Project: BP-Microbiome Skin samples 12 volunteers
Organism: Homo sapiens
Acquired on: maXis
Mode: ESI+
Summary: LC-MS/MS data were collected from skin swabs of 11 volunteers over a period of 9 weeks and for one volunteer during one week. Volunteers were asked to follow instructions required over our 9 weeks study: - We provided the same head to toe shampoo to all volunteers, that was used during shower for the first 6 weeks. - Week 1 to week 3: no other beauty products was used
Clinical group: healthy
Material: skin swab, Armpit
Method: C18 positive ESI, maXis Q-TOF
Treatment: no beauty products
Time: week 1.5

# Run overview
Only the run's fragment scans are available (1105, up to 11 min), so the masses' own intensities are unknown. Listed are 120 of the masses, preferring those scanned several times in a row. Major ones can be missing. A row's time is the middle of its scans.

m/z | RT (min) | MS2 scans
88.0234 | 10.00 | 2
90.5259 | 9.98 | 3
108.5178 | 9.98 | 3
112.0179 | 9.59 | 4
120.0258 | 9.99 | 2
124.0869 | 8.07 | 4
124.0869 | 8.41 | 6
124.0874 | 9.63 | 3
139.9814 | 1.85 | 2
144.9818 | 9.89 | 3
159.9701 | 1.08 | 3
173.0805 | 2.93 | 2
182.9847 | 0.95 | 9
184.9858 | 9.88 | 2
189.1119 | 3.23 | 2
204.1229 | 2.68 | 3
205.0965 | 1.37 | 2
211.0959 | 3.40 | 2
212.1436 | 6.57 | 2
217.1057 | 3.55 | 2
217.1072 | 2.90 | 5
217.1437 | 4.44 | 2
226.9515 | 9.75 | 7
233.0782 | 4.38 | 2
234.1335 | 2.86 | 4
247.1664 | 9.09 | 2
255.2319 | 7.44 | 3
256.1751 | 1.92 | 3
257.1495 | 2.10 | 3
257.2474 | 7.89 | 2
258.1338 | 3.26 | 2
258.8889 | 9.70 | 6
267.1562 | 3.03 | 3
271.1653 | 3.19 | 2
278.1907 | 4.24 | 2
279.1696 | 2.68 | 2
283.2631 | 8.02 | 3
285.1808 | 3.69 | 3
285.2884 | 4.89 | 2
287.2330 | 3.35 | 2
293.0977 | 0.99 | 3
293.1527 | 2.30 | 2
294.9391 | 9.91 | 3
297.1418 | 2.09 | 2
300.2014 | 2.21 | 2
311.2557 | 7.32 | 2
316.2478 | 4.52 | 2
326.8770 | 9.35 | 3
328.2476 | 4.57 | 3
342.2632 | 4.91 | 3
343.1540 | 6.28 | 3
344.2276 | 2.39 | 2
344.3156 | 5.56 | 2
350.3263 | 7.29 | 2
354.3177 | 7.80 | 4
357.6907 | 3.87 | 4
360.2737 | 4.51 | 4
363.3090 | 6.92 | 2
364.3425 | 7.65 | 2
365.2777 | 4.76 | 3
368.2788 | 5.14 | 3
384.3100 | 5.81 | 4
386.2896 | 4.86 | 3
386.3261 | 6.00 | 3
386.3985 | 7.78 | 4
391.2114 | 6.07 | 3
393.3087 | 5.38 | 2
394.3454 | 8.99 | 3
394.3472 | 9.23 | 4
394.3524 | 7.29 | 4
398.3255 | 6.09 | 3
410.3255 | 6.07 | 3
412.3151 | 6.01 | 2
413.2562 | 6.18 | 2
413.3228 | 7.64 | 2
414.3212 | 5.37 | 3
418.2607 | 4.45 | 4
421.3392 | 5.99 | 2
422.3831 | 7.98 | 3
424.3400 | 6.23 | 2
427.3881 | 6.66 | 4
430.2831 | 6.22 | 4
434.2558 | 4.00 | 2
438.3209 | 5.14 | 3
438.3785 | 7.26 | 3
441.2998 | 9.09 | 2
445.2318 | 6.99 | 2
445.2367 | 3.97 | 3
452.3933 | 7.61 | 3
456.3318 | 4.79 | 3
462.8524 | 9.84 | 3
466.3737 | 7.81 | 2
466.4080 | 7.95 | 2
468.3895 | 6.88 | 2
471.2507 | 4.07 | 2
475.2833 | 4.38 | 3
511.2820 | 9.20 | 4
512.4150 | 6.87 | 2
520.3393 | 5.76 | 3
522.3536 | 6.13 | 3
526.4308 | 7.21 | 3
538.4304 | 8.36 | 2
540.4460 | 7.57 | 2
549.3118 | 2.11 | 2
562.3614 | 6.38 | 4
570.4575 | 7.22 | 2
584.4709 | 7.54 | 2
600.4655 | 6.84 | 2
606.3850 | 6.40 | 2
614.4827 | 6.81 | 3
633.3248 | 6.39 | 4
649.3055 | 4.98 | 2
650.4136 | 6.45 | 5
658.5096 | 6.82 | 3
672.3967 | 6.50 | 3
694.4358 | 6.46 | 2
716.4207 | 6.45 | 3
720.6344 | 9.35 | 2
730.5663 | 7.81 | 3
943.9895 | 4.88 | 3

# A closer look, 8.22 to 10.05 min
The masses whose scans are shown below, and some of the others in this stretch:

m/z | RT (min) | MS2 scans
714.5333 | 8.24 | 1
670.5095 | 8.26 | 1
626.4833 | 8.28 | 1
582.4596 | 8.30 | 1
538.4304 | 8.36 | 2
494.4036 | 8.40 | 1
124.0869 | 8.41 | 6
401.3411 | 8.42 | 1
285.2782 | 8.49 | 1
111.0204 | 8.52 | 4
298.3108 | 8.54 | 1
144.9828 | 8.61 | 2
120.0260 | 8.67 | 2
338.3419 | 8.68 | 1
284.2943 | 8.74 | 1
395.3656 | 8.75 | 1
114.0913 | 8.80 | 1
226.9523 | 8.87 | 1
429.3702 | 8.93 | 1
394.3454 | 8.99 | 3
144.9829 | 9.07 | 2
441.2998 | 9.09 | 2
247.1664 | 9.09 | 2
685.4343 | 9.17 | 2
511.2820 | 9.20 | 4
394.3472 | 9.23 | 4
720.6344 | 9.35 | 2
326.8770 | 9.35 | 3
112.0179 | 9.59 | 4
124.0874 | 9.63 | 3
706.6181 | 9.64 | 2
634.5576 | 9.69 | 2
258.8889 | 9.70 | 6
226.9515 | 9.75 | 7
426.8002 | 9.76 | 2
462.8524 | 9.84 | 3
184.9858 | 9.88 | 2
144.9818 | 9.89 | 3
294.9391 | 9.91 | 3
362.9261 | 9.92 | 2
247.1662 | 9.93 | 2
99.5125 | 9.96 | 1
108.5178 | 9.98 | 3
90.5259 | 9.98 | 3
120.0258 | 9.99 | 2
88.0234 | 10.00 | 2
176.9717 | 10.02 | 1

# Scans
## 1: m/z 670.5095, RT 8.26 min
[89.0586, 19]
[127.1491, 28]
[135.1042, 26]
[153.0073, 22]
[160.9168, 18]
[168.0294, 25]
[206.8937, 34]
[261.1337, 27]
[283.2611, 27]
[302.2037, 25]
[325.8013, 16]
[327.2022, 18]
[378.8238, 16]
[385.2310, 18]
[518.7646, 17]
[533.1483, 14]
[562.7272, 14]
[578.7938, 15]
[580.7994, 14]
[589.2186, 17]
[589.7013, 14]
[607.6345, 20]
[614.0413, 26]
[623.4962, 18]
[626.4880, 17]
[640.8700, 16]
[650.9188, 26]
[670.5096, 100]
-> By mass alone: 127.1491 C9H19+, 89.0586 C4H9O2+. Commonly read as 89.0586 (polyethylene glycol unit), though other structures fit.

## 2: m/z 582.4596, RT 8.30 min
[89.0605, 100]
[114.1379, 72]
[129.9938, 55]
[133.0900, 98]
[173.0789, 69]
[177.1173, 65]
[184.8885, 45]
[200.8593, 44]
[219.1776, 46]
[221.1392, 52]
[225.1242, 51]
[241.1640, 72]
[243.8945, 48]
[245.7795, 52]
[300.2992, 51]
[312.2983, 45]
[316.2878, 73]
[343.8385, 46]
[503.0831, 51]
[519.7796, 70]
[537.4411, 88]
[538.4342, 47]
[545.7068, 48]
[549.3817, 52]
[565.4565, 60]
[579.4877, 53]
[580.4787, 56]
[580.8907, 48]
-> Best ion formula, uncertain: C30H64NO9+. This spectrum alone may not be enough to confirm it. Much of the strong signal is not assigned to this ion.

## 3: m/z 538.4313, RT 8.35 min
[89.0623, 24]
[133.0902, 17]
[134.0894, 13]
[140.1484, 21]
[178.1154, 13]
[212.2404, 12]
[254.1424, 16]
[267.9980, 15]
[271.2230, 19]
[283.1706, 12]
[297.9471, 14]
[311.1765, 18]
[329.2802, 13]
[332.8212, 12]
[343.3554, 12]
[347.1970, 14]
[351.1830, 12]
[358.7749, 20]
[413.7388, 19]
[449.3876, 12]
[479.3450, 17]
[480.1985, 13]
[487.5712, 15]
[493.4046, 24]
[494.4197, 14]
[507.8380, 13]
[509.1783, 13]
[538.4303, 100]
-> Best ion formula, uncertain: C28H60NO8+. This spectrum alone may not be enough to confirm it. Much of the strong signal is not assigned to this ion.

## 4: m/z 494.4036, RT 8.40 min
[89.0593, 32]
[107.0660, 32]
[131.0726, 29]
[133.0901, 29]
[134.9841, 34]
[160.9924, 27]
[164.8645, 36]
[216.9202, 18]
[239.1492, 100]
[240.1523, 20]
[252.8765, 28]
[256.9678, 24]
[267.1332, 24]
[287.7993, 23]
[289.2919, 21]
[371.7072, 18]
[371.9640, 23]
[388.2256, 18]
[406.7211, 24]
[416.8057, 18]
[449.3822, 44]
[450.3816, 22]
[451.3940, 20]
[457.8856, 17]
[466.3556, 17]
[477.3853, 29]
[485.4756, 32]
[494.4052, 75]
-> Precursor loses HNCO to 451.3940, CH3NO to 449.3822. By mass alone: 89.0593 C4H9O2+. Commonly read as 89.0593 (polyethylene glycol unit), though other structures fit.

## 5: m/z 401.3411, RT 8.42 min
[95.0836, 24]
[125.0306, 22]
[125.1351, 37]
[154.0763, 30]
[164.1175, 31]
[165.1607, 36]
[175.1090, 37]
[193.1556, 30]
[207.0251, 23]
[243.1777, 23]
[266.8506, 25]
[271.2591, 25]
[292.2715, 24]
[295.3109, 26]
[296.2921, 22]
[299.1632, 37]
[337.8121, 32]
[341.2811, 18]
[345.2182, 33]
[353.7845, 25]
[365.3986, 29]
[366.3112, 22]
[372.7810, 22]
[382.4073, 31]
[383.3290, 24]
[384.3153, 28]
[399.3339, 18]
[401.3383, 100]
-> Best ion formula, uncertain: C27H45O2+. A better scan would help confirm this. Much of the strong signal is not assigned to this ion.

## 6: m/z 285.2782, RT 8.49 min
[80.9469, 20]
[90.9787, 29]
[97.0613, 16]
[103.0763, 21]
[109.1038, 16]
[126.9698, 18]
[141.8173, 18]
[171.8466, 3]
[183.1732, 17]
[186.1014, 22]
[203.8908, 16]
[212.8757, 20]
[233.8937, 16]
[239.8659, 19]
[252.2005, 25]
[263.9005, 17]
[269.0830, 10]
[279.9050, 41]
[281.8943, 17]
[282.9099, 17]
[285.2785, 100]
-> Best ion formula, uncertain: C18H37O2+. A better scan would help confirm this. Much of the strong signal is not assigned to this ion.

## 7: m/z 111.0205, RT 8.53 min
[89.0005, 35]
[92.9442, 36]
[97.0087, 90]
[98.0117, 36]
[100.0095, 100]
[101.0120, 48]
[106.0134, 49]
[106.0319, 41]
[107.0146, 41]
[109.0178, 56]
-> Best ion formula, uncertain: C2H8O3P+. A better scan would help confirm this. Much of the strong signal is not assigned to this ion.

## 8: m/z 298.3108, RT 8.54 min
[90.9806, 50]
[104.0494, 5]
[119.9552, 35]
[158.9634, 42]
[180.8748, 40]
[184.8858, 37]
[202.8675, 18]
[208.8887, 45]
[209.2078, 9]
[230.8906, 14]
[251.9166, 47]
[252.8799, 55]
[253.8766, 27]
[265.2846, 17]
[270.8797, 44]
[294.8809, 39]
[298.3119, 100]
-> Best ion formula, uncertain: C19H40NO+. Much of the strong signal is not assigned to this ion.

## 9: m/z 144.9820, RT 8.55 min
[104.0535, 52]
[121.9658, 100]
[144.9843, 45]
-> Best ion formula, uncertain: C5H2N2NaS+. A better scan would help confirm this. Much of the strong signal is not assigned to this ion.

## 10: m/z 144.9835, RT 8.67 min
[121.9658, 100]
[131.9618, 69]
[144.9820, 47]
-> Reads as inorganic or metal-containing ion. (p = 0.80)

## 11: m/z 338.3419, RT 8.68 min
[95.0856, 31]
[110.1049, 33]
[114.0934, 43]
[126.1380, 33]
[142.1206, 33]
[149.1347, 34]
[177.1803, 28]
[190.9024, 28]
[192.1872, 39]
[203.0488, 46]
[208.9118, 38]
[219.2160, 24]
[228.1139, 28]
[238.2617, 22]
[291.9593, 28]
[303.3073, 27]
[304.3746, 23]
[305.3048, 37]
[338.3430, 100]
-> Ion formula C22H44NO+; adduct and structure open. A better scan would help confirm this. Much of the strong signal is not assigned to this ion.

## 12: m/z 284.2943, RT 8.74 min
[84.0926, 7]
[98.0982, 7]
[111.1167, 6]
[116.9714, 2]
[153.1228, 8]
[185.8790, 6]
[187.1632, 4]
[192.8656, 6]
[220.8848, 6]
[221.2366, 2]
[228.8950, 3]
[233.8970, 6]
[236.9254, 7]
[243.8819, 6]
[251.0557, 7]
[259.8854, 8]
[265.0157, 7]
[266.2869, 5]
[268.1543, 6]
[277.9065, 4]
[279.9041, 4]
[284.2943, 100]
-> Best ion formula, uncertain: C18H38NO+.

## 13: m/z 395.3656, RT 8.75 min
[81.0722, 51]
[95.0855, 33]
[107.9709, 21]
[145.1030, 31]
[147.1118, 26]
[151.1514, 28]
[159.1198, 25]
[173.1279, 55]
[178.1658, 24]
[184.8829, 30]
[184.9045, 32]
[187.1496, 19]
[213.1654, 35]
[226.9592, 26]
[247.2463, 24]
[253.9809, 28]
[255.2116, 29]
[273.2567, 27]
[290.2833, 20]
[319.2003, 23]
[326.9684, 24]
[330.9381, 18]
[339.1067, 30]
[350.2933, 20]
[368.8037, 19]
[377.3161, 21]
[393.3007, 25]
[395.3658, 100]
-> Best ion formula, uncertain: C29H47+. A better scan would help confirm this. Much of the strong signal is not assigned to this ion.

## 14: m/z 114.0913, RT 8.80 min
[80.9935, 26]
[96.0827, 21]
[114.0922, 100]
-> Best ion formula, uncertain: C6H12NO+. This ion alone may not settle the call.

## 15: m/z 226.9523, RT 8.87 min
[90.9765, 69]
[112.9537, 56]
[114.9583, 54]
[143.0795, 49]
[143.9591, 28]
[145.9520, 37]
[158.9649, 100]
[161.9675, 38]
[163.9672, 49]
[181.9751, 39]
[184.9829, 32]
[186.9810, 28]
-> Reads as salt cluster ion. A better scan would help confirm this. (p = 0.77)

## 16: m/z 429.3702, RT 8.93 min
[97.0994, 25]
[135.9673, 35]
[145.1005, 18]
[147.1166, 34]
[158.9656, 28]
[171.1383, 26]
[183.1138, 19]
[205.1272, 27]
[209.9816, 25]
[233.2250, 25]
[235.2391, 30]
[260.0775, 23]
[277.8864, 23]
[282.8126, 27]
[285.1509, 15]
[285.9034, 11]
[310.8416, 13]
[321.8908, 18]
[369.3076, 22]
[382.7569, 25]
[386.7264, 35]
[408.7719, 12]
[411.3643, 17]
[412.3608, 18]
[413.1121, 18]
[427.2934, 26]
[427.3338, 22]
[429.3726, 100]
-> Best ion formula, uncertain: C29H49O2+. A better scan would help confirm this. Much of the strong signal is not assigned to this ion.

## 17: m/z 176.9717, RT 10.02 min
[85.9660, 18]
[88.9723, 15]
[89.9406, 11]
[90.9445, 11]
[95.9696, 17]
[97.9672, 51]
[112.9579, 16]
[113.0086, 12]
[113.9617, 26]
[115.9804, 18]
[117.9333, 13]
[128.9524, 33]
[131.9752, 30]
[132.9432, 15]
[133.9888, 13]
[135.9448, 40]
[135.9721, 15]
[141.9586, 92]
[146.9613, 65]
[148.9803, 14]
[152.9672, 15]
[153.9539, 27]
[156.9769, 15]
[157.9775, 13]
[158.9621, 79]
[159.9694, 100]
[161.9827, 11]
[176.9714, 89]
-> Best ion formula, uncertain: CH7O6P2+. A better scan would help confirm this.

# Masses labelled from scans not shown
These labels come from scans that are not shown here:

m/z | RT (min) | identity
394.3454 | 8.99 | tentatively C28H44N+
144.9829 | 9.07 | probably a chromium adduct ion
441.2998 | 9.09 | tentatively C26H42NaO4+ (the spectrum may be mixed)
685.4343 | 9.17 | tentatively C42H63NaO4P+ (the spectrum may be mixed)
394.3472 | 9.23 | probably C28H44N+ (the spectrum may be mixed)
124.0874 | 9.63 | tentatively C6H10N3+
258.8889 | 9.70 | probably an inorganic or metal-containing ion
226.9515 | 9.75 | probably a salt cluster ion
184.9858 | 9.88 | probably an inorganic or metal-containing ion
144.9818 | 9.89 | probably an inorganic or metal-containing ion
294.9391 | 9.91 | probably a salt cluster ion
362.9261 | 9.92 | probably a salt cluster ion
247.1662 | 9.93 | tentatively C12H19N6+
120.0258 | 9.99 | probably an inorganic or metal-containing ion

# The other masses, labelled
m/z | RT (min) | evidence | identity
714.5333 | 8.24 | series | probably a PEG-type polymer or detergent, in a series with steps of C2H4O
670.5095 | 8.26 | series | probably a PEG-type polymer or detergent, in a series with steps of C2H4O
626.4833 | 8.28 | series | probably a PEG-type polymer or detergent, in a series with steps of C2H4O
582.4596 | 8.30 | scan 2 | tentatively C30H64NO9+ (the spectrum may be mixed), in a PEG-type series, so probably a contaminant
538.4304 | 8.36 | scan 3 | tentatively C28H60NO8+ (the spectrum may be mixed), in a PEG-type series, so probably a contaminant
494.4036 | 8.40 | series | probably a PEG-type polymer or detergent, in a series with steps of C2H4O
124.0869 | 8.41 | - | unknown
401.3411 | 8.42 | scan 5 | tentatively C27H45O2+ (the spectrum may be mixed)
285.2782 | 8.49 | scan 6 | tentatively C18H37O2+ (the spectrum may be mixed)
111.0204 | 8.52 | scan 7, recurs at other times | tentatively C2H8O3P+ (the spectrum may be mixed) (perhaps background, or a peak's tail)
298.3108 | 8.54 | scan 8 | tentatively C19H40NO+ (the spectrum may be mixed)
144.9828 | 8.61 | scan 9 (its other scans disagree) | tentatively C5H2N2NaS+ (the spectrum may be mixed)
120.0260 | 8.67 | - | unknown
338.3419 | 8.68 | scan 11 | probably C22H44NO+ (the spectrum may be mixed)
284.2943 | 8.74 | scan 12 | tentatively C18H38NO+
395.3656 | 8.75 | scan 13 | tentatively C29H47+ (the spectrum may be mixed)
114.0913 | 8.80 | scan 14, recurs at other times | tentatively C6H12NO+ (perhaps background, or a peak's tail)
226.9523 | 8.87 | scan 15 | probably a salt cluster ion
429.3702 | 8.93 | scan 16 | tentatively C29H49O2+ (the spectrum may be mixed)
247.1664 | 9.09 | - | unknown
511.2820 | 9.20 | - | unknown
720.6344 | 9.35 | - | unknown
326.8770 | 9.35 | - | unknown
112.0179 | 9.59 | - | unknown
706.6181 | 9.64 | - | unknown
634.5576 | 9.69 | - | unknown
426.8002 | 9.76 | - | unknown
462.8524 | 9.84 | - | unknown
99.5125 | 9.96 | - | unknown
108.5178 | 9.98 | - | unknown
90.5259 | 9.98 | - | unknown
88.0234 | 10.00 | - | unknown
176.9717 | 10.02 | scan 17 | tentatively CH7O6P2+